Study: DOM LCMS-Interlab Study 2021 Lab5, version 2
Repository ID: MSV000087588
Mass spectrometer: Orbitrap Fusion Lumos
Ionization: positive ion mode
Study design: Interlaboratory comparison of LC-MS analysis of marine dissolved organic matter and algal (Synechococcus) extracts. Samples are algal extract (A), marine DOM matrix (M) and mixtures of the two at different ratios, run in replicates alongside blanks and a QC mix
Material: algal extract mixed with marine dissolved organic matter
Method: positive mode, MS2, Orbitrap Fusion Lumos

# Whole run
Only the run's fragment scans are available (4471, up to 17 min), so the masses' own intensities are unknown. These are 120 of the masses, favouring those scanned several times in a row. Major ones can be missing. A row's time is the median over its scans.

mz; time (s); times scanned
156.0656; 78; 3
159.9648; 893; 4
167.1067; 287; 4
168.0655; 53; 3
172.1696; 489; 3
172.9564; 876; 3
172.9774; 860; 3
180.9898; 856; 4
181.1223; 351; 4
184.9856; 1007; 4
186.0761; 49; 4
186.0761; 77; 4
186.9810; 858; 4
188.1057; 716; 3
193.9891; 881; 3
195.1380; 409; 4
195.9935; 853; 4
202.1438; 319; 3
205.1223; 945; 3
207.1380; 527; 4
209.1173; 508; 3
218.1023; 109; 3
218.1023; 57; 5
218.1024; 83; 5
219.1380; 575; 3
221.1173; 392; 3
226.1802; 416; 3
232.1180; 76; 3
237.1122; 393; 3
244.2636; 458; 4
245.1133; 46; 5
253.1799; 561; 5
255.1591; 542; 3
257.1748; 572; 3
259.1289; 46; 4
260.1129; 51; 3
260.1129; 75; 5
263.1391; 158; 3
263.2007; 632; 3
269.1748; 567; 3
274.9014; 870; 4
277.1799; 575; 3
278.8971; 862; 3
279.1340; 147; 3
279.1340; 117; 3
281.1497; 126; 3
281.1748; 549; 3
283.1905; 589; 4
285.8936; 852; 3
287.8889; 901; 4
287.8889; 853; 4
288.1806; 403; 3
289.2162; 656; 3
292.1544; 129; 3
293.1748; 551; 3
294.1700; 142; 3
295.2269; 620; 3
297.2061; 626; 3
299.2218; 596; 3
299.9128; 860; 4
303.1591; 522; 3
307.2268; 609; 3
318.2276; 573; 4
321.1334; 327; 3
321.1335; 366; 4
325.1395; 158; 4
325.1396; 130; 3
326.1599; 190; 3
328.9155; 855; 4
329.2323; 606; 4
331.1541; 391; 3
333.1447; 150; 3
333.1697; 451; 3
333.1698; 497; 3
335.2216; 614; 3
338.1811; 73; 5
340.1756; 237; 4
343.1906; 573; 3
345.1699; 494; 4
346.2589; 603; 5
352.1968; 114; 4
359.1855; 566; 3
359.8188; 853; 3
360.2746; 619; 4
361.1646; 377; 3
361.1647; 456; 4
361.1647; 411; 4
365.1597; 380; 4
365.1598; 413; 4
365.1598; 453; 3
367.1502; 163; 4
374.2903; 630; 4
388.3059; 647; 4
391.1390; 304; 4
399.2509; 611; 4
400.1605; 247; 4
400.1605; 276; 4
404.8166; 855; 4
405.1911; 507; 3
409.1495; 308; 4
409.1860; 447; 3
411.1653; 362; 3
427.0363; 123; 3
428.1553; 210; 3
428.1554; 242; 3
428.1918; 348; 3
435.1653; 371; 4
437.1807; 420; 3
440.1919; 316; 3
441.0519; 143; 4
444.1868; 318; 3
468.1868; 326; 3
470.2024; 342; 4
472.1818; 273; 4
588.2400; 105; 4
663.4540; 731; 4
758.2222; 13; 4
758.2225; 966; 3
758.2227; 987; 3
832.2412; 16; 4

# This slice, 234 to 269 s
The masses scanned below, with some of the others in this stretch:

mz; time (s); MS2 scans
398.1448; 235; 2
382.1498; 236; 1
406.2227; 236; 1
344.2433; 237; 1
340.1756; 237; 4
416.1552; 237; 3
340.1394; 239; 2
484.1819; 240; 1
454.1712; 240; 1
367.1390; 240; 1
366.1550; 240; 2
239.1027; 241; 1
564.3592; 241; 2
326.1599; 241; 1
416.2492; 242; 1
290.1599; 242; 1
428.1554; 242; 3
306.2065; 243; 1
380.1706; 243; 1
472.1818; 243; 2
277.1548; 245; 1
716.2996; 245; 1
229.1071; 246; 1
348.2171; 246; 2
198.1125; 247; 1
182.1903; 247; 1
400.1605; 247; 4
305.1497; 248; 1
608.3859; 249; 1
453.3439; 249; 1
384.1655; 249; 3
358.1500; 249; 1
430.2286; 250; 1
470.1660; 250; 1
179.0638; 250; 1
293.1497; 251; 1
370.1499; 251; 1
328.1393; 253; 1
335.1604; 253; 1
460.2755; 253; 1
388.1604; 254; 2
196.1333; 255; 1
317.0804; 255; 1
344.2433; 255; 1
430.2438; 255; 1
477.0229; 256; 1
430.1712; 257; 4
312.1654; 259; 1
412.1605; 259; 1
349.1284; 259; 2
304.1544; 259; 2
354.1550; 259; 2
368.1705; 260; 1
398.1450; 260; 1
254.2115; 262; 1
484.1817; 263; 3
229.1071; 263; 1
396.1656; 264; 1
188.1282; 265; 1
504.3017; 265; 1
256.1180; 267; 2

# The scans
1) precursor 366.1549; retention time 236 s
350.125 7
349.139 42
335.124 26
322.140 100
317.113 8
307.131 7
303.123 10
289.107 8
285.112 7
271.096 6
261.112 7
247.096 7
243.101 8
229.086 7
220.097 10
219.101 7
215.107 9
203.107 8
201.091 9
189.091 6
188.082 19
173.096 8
C18H24NO7+; most likely C18H20O7 as [M+NH4]+. No structure assigned. (p = 0.95).
Fragment ions:
m/z 173.096 C12H13O+ (C6H11NO6 lost)
m/z 189.091 C12H13O2+ (C6H11NO5 lost)
m/z 201.091 C13H13O2+ (C5H11NO5 lost)
m/z 203.107 C13H15O2+ (C5H9NO5 lost)
m/z 215.107 C14H15O2+ (C4H9NO5 lost)
m/z 219.101 C13H15O3+ (C5H9NO4 lost)
m/z 220.097 C12H14NO3+ (C6H10O4 lost)
m/z 229.086 C14H13O3+ (C4H11NO4 lost)
m/z 243.101 C15H15O3+ (C3H9NO4 lost)
m/z 247.096 C14H15O4+ (C4H9NO3 lost)
m/z 261.112 C15H17O4+ (C3H7NO3 lost)
m/z 271.096 C16H15O4+
m/z 285.112 C17H17O4+
m/z 289.107 C16H17O5+ (C2H7NO2 lost)
m/z 303.123 C17H19O5+ (CH5NO2 lost)
m/z 322.140 C17H22O6+•

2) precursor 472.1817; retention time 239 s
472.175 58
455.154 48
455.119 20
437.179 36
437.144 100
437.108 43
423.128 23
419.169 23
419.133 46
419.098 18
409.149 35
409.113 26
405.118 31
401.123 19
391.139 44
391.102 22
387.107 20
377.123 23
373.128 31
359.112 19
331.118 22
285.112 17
Neutral losses: NH3 to 455.154, H2O + NH3 to 437.144. Candidate ion formulas, none certain: C21H30NO11+ 0.82. Assuming C21H30NO11+: fragment formulas: 455.154 C21H27O11+, 437.144 C21H25O10+, 423.128 C20H23O10+, 419.133 C21H23O9+, 409.149 C20H25O9+, 409.113 C19H21O10+, 405.118 C20H21O9+, 401.123 C21H21O8+, 391.139 C20H23O8+, 391.102 C19H19O9+, 387.107 C20H19O8+, 377.123 C19H21O8+, 373.128 C20H21O7+, 359.112 C19H19O7+.

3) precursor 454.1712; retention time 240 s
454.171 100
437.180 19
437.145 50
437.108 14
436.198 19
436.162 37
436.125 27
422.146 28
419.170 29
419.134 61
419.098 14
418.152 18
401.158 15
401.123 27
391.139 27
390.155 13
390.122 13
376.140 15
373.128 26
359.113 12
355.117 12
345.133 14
The ion is C21H28NO10+.

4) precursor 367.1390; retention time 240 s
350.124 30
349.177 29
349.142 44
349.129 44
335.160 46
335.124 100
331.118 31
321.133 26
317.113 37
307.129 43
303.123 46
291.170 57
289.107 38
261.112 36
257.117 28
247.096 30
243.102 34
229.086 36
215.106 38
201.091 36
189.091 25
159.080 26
C18H23O8+; most likely C18H22O8 as [M+H]+. No structure assigned. (p = 0.92).
Fragment ions:
m/z 159.080 C11H11O+
m/z 189.091 C12H13O2+ (C6H10O6 lost)
m/z 201.091 C13H13O2+ (C5H10O6 lost)
m/z 215.106 C14H15O2+ (C4H8O6 lost)
m/z 229.086 C14H13O3+ (C4H10O5 lost)
m/z 243.102 C15H15O3+ (C3H8O5 lost)
m/z 247.096 C14H15O4+ (C4H8O4 lost)
m/z 257.117 C16H17O3+ (C2H6O5 lost)
m/z 261.112 C15H17O4+ (C3H6O4 lost)
m/z 289.107 C16H17O5+ (C2H6O3 lost)
m/z 303.123 C17H19O5+ (CH2O2 + H2O lost)
m/z 321.133 C17H21O6+ (CH2O2 lost)
m/z 331.118 C18H19O6+ (2 H2O lost)
m/z 349.129 C18H21O7+ (H2O lost)

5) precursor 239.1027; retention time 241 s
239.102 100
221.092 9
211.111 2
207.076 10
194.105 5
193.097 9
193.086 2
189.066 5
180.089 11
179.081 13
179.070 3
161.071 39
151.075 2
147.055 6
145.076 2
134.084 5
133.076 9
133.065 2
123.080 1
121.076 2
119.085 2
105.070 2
The ion is C11H15N2O4+. (p = 1.00).
Fragment ions:
m/z 105.070 C8H9+ (C3H6N2O4 lost)
m/z 119.085 C9H11+ (C2H4N2O4 lost)
m/z 121.076 C7H9N2+ (C4H6O4 lost)
m/z 133.065 C9H9O+ (C2H6N2O3 lost)
m/z 133.076 C8H9N2+ (C3H6O4 lost)
m/z 134.084 C8H10N2+•
m/z 145.076 C9H9N2+ (C2H6O4 lost)
m/z 147.055 C8H7N2O+ (C3H8O3 lost)
m/z 151.075 C9H11O2+ (C2H4N2O2 lost)
m/z 161.071 C9H9N2O+ (C2H6O3 lost)
m/z 179.070 C10H11O3+ (CH4N2O lost)
m/z 179.081 C9H11N2O2+ (C2H4O2 lost)
m/z 180.089 C9H12N2O2+•
m/z 189.066 C10H9N2O2+
m/z 193.097 C10H13N2O2+ (CH2O2 lost)
m/z 194.105 C10H14N2O2+•
m/z 207.076 C10H11N2O3+ (CH4O lost)
m/z 221.092 C11H13N2O3+ (H2O lost)
m/z 239.102 C11H15N2O4+ (precursor)

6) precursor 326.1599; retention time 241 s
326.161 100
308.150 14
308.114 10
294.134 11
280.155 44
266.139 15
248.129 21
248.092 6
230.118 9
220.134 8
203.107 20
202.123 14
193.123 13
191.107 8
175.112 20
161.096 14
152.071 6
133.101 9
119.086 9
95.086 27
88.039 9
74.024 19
C16H24NO6+; most likely C16H23NO6 as [M+H]+. No structure assigned. (p = 0.95). Likely class: Carboxylic acids and derivatives.
Fragment ions:
m/z 74.024 C2H4NO2+
m/z 88.039 C3H6NO2+
m/z 95.086 C7H11+
m/z 119.086 C9H11+
m/z 133.101 C10H13+ (C6H11NO6 lost)
m/z 152.071 C8H10NO2+ (C8H14O4 lost)
m/z 161.096 C11H13O+ (C5H11NO5 lost)
m/z 175.112 C12H15O+ (C4H9NO5 lost)
m/z 191.107 C12H15O2+ (C4H9NO4 lost)
m/z 193.123 C12H17O2+ (C4H7NO4 lost)
m/z 202.123 C13H16NO+ (C3H8O5 lost)
m/z 203.107 C13H15O2+ (C3H9NO4 lost)
m/z 220.134 C13H18NO2+ (C3H6O4 lost)
m/z 230.118 C14H16NO2+
m/z 248.129 C14H18NO3+ (C2H6O3 lost)
m/z 326.161 C16H24NO6+ (precursor)
Candidates for C16H23NO6 [M+H]+, with the chance of each:
COC(=O)C(C)C=CC=C(C)C1CNC(C(=O)O)C1CC(=O)O (in silico): 0.08
CC(=CC=CC(C)(C)C(=O)O)C1CNC(C(=O)O)C1CC(=O)O: 0.04
COC(=O)C1NCC(C(C)=CC=CC(C)C(=O)O)C1CC(=O)O (in silico): 0.03
COC(=O)CC1C(C(C)=CC=CC(C)C(=O)O)CNC1C(=O)O (in silico): 0.03
something else: 0.82

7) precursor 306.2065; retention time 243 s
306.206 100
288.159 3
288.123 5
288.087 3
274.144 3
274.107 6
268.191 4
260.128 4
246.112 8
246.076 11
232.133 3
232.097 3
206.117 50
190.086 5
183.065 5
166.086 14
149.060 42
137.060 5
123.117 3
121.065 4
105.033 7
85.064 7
C18H28NO3+; most likely C18H27NO3 as [M+H]+. No structure assigned. (p = 0.94).
Fragment ions:
m/z 85.064 C5H9O+
m/z 105.033 C7H5O+
m/z 121.065 C8H9O+ (C10H19NO2 lost)
m/z 123.117 C9H15+ (C9H13NO3 lost)
m/z 137.060 C8H9O2+ (C10H19NO lost)
m/z 149.060 C9H9O2+ (C9H19NO lost)
m/z 166.086 C9H12NO2+ (C9H16O lost)
m/z 190.086 C11H12NO2+ (C7H16O lost)
m/z 206.117 C12H16NO2+ (C6H12O lost)
m/z 232.133 C14H18NO2+ (C4H10O lost)
m/z 268.191 C15H26NO3+ (C3H2 lost)
m/z 306.206 C18H28NO3+ (precursor)
Candidates for C18H27NO3 [M+H]+, with the chance of each:
CC1(C)CC(O)CC(C)(C)N1CCOC(=O)c1ccccc1 (in silico): 0.13
something else: 0.87

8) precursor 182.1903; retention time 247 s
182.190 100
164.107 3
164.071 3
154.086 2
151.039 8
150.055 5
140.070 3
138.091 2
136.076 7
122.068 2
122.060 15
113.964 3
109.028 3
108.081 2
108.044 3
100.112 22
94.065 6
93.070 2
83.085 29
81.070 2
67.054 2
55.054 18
The ion is C12H24N+. (p = 1.00).
Fragment ions:
m/z 55.054 C4H7+ (C8H17N lost)
m/z 67.054 C5H7+ (C7H17N lost)
m/z 81.070 C6H9+ (C6H15N lost)
m/z 83.085 C6H11+ (C6H13N lost)
m/z 93.070 C7H9+
m/z 100.112 C6H14N+ (C6H10 lost)
m/z 182.190 C12H24N+ (precursor)

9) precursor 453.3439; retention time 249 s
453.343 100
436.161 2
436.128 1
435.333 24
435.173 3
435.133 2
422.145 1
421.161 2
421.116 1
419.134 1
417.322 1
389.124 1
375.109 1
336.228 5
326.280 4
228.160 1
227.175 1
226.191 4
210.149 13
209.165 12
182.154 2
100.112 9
The ion is C24H45N4O4+. (p = 1.00). Likely class: Lactams.
Fragment ions:
m/z 100.112 C6H14N+
m/z 182.154 C11H20NO+
m/z 209.165 C12H21N2O+
m/z 210.149 C12H20NO2+
m/z 226.191 C12H24N3O+
m/z 227.175 C12H23N2O2+
m/z 228.160 C12H22NO3+
m/z 326.280 C18H36N3O2+ (C6H9NO2 lost)
m/z 336.228 C18H30N3O3+ (C6H15NO lost)
m/z 435.333 C24H43N4O3+ (H2O lost)
m/z 453.343 C24H45N4O4+ (precursor)

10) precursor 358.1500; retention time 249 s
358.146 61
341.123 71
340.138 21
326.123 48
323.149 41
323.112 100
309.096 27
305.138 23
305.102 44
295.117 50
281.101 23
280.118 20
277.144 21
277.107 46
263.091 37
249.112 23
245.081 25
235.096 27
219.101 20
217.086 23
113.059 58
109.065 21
The ion is C16H24NO8+. (p = 1.00).
Fragment ions:
m/z 109.065 C7H9O+
m/z 113.059 C6H9O2+
m/z 217.086 C13H13O3+
m/z 219.101 C13H15O3+ (C3H9NO5 lost)
m/z 235.096 C13H15O4+ (C3H9NO4 lost)
m/z 245.081 C14H13O4+
m/z 249.112 C14H17O4+ (C2H7NO4 lost)
m/z 263.091 C14H15O5+
m/z 277.107 C15H17O5+
m/z 280.118 C14H18NO5+ (C2H6O3 lost)
m/z 281.101 C14H17O6+ (C2H7NO2 lost)
m/z 295.117 C15H19O6+ (CH5NO2 lost)
m/z 305.102 C16H17O6+ (2 H2O + NH3 lost)
m/z 309.096 C15H17O7+
m/z 323.112 C16H19O7+ (H2O + NH3 lost)
m/z 326.123 C15H20NO7+ (CH4O lost)
m/z 340.138 C16H22NO7+ (H2O lost)
m/z 341.123 C16H21O8+ (NH3 lost)
m/z 358.146 C16H24NO8+ (precursor)

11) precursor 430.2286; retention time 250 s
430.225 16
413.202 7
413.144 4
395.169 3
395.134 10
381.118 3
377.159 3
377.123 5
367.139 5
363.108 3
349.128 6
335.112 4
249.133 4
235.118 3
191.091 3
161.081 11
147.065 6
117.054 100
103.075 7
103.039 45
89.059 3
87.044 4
Likely COC(=O)COCCOCCOCCOCCOCCOCCOCC(=O)O (C17H32O11, [M+NH4]+). (p = 0.72). Likely class: Carboxylic acids and derivatives.
Fragment ions:
m/z 103.039 C4H7O3+
m/z 103.075 C5H11O2+
m/z 117.054 C5H9O3+
m/z 147.065 C6H11O4+
m/z 161.081 C7H13O4+
m/z 413.202 C17H33O11+ (NH3 lost)
m/z 430.225 C17H36NO11+ (precursor)
Candidates for C17H32O11 [M+NH4]+, with the chance of each:
COC(=O)COCCOCCOCCOCCOCCOCCOCC(=O)O: 0.72
something else: 0.28

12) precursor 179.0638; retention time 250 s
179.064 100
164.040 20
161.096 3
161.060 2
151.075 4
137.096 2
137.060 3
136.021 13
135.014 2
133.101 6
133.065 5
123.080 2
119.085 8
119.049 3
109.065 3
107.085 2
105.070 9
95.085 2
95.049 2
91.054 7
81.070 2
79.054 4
C9H11N2S+; most likely C9H10N2S as [M+H]+. No structure assigned. (p = 0.90).
Fragment ions:
m/z 79.054 C6H7+ (C3H4N2S lost)
m/z 81.070 C6H9+ (C3H2N2S lost)
m/z 91.054 C7H7+ (C2H4N2S lost)
m/z 105.070 C8H9+ (CH2N2S lost)
m/z 107.085 C8H11+ (CN2S lost)
m/z 119.085 C9H11+ (N2S lost)
m/z 135.014 C7H5NS+•
m/z 136.021 C7H6NS+ (C2H5N lost)
m/z 164.040 C8H8N2S+•
m/z 179.064 C9H11N2S+ (precursor)
Candidates for C9H10N2S [M+H]+, with the chance of each:
N,N-dimethyl-1,3-benzothiazol-2-amine, CN(C)c1nc2ccccc2s1: 0.27
something else: 0.73

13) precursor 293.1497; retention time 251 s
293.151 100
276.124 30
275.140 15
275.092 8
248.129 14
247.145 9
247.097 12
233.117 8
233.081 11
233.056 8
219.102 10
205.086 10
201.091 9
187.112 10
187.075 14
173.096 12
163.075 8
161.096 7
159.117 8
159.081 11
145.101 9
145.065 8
The ion is C15H21N2O4+. This scan alone may not settle the call. (p = 0.94).
Fragment ions:
m/z 145.065 C10H9O+ (C5H12N2O3 lost)
m/z 145.101 C11H13+ (C4H8N2O4 lost)
m/z 159.081 C11H11O+ (C4H10N2O3 lost)
m/z 159.117 C12H15+ (C3H6N2O4 lost)
m/z 161.096 C11H13O+ (C4H8N2O3 lost)
m/z 163.075 C10H11O2+ (C5H10N2O2 lost)
m/z 173.096 C12H13O+ (C3H8N2O3 lost)
m/z 187.075 C12H11O2+ (C3H10N2O2 lost)
m/z 187.112 C13H15O+ (C2H6N2O3 lost)
m/z 201.091 C13H13O2+ (C2H8N2O2 lost)
m/z 205.086 C12H13O3+ (C3H8N2O lost)
m/z 219.102 C13H15O3+ (C2H6N2O lost)
m/z 233.081 C13H13O4+ (C2H8N2 lost)
m/z 233.117 C14H17O3+ (CH4N2O lost)
m/z 247.097 C14H15O4+ (CH6N2 lost)
m/z 248.129 C14H18NO3+ (CH3NO lost)
m/z 293.151 C15H21N2O4+ (precursor)

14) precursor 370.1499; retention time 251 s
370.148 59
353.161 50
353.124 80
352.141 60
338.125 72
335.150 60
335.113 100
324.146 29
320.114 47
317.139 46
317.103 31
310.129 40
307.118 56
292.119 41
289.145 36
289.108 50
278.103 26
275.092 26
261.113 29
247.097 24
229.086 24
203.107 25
The ion is C17H24NO8+.

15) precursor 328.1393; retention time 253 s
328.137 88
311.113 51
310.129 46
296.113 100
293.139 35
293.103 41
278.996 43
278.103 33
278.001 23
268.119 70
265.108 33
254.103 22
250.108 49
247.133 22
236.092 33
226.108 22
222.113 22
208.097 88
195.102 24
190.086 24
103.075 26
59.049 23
C15H22NO7+; most likely C15H21NO7 as [M+H]+. No structure assigned. (p = 0.85).
Fragment ions:
m/z 59.049 C3H7O+
m/z 103.075 C5H11O2+
m/z 190.086 C11H12NO2+ (C4H10O5 lost)
m/z 195.102 C11H15O3+ (C4H7NO4 lost)
m/z 208.097 C11H14NO3+ (C4H8O4 lost)
m/z 222.113 C12H16NO3+ (C3H6O4 lost)
m/z 226.108 C11H16NO4+ (C4H6O3 lost)
m/z 236.092 C12H14NO4+ (C3H8O3 lost)
m/z 250.108 C13H16NO4+ (C2H6O3 lost)
m/z 254.103 C12H16NO5+ (C3H6O2 lost)
m/z 265.108 C14H17O5+ (CH5NO2 lost)
m/z 278.103 C14H16NO5+
m/z 328.137 C15H22NO7+ (precursor)

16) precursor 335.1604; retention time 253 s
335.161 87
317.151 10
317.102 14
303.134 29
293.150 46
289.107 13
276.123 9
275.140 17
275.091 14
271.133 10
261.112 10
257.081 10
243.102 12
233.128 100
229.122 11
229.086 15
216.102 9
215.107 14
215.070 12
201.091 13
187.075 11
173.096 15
Ion formula probably C17H23N2O5+. (p = 0.88).
Fragment ions:
m/z 173.096 C12H13O+ (C5H10N2O4 lost)
m/z 187.075 C12H11O2+ (C5H12N2O3 lost)
m/z 201.091 C13H13O2+ (C4H10N2O3 lost)
m/z 215.070 C13H11O3+ (C4H12N2O2 lost)
m/z 215.107 C14H15O2+ (C3H8N2O3 lost)
m/z 216.102 C13H14NO2+ (C4H9NO3 lost)
m/z 229.086 C14H13O3+ (C3H10N2O2 lost)
m/z 229.122 C15H17O2+ (C2H6N2O3 lost)
m/z 233.128 C13H17N2O2+ (C4H6O3 lost)
m/z 243.102 C15H15O3+ (C2H8N2O2 lost)
m/z 257.081 C15H13O4+
m/z 261.112 C15H17O4+ (C2H6N2O lost)
m/z 275.091 C15H15O5+ (C2H8N2 lost)
m/z 276.123 C15H18NO4+ (C2H5NO lost)
m/z 289.107 C16H17O5+ (CH6N2 lost)
m/z 293.150 C15H21N2O4+ (C2H2O lost)
m/z 303.134 C16H19N2O4+ (CH4O lost)
m/z 335.161 C17H23N2O5+ (precursor)

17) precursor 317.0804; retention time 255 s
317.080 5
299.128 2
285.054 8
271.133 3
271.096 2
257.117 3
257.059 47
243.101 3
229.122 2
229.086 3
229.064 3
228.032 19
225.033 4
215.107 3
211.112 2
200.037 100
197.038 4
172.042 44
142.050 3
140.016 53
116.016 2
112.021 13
C12H17N2O6S+; most likely C12H16N2O6S as [M+H]+. No structure assigned. (p = 0.97). Likely class: Carboxylic acids and derivatives.
Fragment ions:
m/z 112.021 C5H6NS+
m/z 140.016 C6H6NOS+ (C6H11NO5 lost)
m/z 172.042 C7H10NO2S+ (C5H7NO4 lost)
m/z 200.037 C8H10NO3S+ (C4H7NO3 lost)
m/z 225.033 C9H9N2O3S+ (C3H8O3 lost)
m/z 228.032 C9H10NO4S+ (C3H7NO2 lost)
m/z 257.059 C10H13N2O4S+ (C2H4O2 lost)
m/z 285.054 C11H13N2O5S+ (CH4O lost)
m/z 317.080 C12H17N2O6S+ (precursor)
Candidates for C12H16N2O6S [M+H]+, with the chance of each:
COC(=O)CNC(=O)C1CSC2(C(=O)OC)CCC(=O)N12 (in silico): 0.11
something else: 0.89

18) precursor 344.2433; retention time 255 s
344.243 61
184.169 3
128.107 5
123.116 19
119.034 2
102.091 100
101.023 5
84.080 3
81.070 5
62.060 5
C18H34NO5+; most likely C18H33NO5 as [M+H]+. No structure assigned. (p = 0.98). Likely class: Fatty Acyls.
Fragment ions:
m/z 62.060 C2H8NO+
m/z 81.070 C6H9+
m/z 101.023 C4H5O3+
m/z 102.091 C5H12NO+
m/z 123.116 C9H15+
m/z 128.107 C7H14NO+
m/z 344.243 C18H34NO5+ (precursor)
Candidates for C18H33NO5 [M+H]+, with the chance of each:
CCCOC(=O)CCC(=O)OC1CC(C)(C)N(CCO)C(C)(C)C1 (in silico): 0.07
CC(C)OC(=O)CCC(=O)OC1CC(C)(C)N(CCO)C(C)(C)C1 (in silico): 0.04
something else: 0.89

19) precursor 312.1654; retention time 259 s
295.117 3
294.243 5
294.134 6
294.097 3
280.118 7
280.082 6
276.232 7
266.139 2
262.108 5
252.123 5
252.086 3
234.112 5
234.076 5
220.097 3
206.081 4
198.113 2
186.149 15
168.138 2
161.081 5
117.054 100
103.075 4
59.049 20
C12H26NO8+; most likely C12H22O8 as [M+NH4]+. No structure assigned. (p = 0.96).
Fragment ions:
m/z 59.049 C3H7O+
m/z 117.054 C5H9O3+ (C7H17NO5 lost)
m/z 161.081 C7H13O4+ (C5H13NO4 lost)
m/z 186.149 C10H20NO2+ (C2H6O6 lost)
Candidates for C12H22O8 [M+NH4]+, with the chance of each:
COC(=O)COCCOCCOCCOCC(=O)OC: 0.09
CC(O)C(=O)OCCOCCOCCOC(=O)C(C)O: 0.08
O=C(O)CCOCCOCCOCCOCCC(=O)O: 0.06
COCC(=O)OCCOCCOCCOC(=O)COC: 0.04
something else: 0.73

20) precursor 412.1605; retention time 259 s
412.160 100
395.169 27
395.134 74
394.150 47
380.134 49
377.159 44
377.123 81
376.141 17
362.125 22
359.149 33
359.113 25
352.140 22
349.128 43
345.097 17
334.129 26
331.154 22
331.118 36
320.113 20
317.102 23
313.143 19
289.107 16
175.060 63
Ion formula probably C19H26NO9+. (p = 0.76).
Fragment ions:
m/z 175.060 C7H11O5+
m/z 289.107 C16H17O5+ (C3H9NO4 lost)
m/z 317.102 C17H17O6+
m/z 320.113 C16H18NO6+ (C3H8O3 lost)
m/z 331.118 C18H19O6+
m/z 334.129 C17H20NO6+ (C2H6O3 lost)
m/z 345.097 C18H17O7+
m/z 349.128 C18H21O7+ (CH5NO2 lost)
m/z 352.140 C17H22NO7+ (C2H4O2 lost)
m/z 359.113 C19H19O7+ (2 H2O + NH3 lost)
m/z 377.123 C19H21O8+ (H2O + NH3 lost)
m/z 380.134 C18H22NO8+ (CH4O lost)
m/z 394.150 C19H24NO8+ (H2O lost)
m/z 395.134 C19H23O9+ (NH3 lost)
m/z 412.160 C19H26NO9+ (precursor)

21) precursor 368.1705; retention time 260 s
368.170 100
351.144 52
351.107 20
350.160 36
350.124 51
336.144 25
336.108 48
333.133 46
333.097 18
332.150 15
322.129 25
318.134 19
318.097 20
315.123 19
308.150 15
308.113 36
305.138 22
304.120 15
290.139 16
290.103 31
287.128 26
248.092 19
The ion is C18H26NO7+. (p = 1.00).
Fragment ions:
m/z 248.092 C13H14NO4+ (C5H12O3 lost)
m/z 287.128 C17H19O4+
m/z 290.103 C15H16NO5+
m/z 305.138 C17H21O5+ (CH5NO2 lost)
m/z 308.113 C15H18NO6+ (C3H8O lost)
m/z 308.150 C16H22NO5+ (C2H4O2 lost)
m/z 315.123 C18H19O5+ (2 H2O + NH3 lost)
m/z 318.134 C17H20NO5+
m/z 333.133 C18H21O6+ (H2O + NH3 lost)
m/z 336.144 C17H22NO6+ (CH4O lost)
m/z 351.144 C18H23O7+ (NH3 lost)
m/z 368.170 C18H26NO7+ (precursor)

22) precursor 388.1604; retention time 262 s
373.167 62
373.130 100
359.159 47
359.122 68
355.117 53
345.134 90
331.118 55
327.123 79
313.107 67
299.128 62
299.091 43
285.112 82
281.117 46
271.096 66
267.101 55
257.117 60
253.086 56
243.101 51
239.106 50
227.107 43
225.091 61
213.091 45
The ion is C17H26NO9+. This scan alone may not settle the call. (p = 0.96).
Fragment ions:
m/z 213.091 C14H13O2+
m/z 225.091 C15H13O2+
m/z 227.107 C15H15O2+
m/z 239.106 C16H15O2+
m/z 243.101 C15H15O3+
m/z 253.086 C16H13O3+
m/z 257.117 C16H17O3+
m/z 271.096 C16H15O4+
m/z 299.091 C17H15O5+

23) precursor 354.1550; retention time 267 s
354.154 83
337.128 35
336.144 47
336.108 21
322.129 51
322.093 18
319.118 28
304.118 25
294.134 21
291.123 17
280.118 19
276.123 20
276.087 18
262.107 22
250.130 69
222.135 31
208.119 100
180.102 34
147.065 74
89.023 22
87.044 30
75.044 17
Ion formula probably C17H24NO7+. (p = 0.81).
Fragment ions:
m/z 75.044 C3H7O2+
m/z 87.044 C4H7O2+
m/z 89.023 C3H5O3+
m/z 147.065 C6H11O4+
m/z 180.102 C10H14NO2+ (C7H10O5 lost)
m/z 262.107 C14H16NO4+ (C3H8O3 lost)
m/z 276.087 C14H14NO5+
m/z 276.123 C15H18NO4+ (C2H6O3 lost)
m/z 280.118 C14H18NO5+ (C3H6O2 lost)
m/z 291.123 C16H19O5+ (CH5NO2 lost)
m/z 304.118 C16H18NO5+
m/z 319.118 C17H19O6+ (H2O + NH3 lost)
m/z 322.129 C16H20NO6+ (CH4O lost)
m/z 336.144 C17H22NO6+ (H2O lost)
m/z 337.128 C17H21O7+ (NH3 lost)
m/z 354.154 C17H24NO7+ (precursor)

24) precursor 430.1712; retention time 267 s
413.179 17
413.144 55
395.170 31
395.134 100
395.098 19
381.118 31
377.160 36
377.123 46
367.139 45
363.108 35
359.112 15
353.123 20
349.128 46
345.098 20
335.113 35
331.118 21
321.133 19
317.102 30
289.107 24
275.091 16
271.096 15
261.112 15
C19H28NO10+; most likely C19H24O10 as [M+NH4]+. No structure assigned. (p = 0.95).
Fragment ions:
m/z 261.112 C15H17O4+ (C4H11NO6 lost)
m/z 271.096 C16H15O4+
m/z 289.107 C16H17O5+
m/z 317.102 C17H17O6+
m/z 321.133 C17H21O6+ (C2H7NO4 lost)
m/z 331.118 C18H19O6+
m/z 335.113 C17H19O7+
m/z 349.128 C18H21O7+
m/z 353.123 C17H21O8+ (C2H7NO2 lost)
m/z 359.112 C19H19O7+
m/z 363.108 C18H19O8+
m/z 367.139 C18H23O8+ (CH5NO2 lost)
m/z 377.123 C19H21O8+ (2 H2O + NH3 lost)
m/z 381.118 C18H21O9+
m/z 395.134 C19H23O9+ (H2O + NH3 lost)
m/z 413.144 C19H25O10+ (NH3 lost)

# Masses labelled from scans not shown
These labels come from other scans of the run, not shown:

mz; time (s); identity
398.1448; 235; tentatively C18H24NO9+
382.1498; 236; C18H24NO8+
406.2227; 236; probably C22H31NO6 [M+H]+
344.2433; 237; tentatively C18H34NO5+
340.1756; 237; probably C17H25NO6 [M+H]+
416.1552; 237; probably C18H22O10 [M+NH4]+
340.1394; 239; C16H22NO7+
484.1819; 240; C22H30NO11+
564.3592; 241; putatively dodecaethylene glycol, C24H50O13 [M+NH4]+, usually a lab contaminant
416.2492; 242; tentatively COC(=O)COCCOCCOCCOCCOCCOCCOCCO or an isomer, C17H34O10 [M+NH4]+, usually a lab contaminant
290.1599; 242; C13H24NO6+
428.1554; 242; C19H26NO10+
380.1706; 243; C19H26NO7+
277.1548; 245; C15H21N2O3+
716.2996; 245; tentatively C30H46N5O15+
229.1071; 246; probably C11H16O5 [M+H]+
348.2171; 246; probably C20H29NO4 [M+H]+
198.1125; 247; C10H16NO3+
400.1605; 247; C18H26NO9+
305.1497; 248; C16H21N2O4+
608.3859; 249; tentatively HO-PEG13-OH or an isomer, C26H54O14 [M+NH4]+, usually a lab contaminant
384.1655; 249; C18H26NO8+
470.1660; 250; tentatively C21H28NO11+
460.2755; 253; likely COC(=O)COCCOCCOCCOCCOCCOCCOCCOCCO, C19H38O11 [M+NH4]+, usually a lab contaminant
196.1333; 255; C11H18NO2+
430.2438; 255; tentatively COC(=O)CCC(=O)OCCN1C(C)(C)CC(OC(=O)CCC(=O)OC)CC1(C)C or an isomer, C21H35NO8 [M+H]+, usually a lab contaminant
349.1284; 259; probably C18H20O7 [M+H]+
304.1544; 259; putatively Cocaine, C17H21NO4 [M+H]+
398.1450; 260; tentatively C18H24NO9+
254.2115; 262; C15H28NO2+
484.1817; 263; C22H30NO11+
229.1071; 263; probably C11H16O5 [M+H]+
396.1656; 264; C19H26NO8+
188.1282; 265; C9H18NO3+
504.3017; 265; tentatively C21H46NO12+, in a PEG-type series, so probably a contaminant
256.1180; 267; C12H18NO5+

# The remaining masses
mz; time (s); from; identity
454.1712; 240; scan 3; probably C21H28NO10+
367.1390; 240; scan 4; probably C18H22O8 [M+H]+
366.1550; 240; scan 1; probably C18H20O7 [M+NH4]+
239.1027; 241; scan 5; C11H15N2O4+
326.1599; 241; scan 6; probably C16H23NO6 [M+H]+
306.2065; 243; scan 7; probably C18H27NO3 [M+H]+
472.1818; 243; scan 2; unlabelled
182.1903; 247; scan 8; C12H24N+
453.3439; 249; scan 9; C24H45N4O4+
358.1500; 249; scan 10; C16H24NO8+
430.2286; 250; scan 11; likely COC(=O)COCCOCCOCCOCCOCCOCCOCC(=O)O, C17H32O11 [M+NH4]+, usually a lab contaminant
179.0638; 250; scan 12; probably C9H10N2S [M+H]+
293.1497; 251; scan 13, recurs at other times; probably C15H21N2O4+ (perhaps background, or a peak's tail)
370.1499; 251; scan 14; probably C17H24NO8+
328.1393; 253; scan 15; probably C15H21NO7 [M+H]+
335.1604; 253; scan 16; tentatively C17H23N2O5+
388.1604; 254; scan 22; probably C17H26NO9+
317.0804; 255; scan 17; probably C12H16N2O6S [M+H]+
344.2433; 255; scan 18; probably C18H33NO5 [M+H]+
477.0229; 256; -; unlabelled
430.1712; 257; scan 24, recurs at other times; probably C19H24O10 [M+NH4]+ (perhaps background, or a peak's tail)
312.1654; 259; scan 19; probably C12H22O8 [M+NH4]+
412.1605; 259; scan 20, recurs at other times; tentatively C19H26NO9+ (perhaps background, or a peak's tail)
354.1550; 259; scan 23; tentatively C17H24NO7+
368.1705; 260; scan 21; C18H26NO7+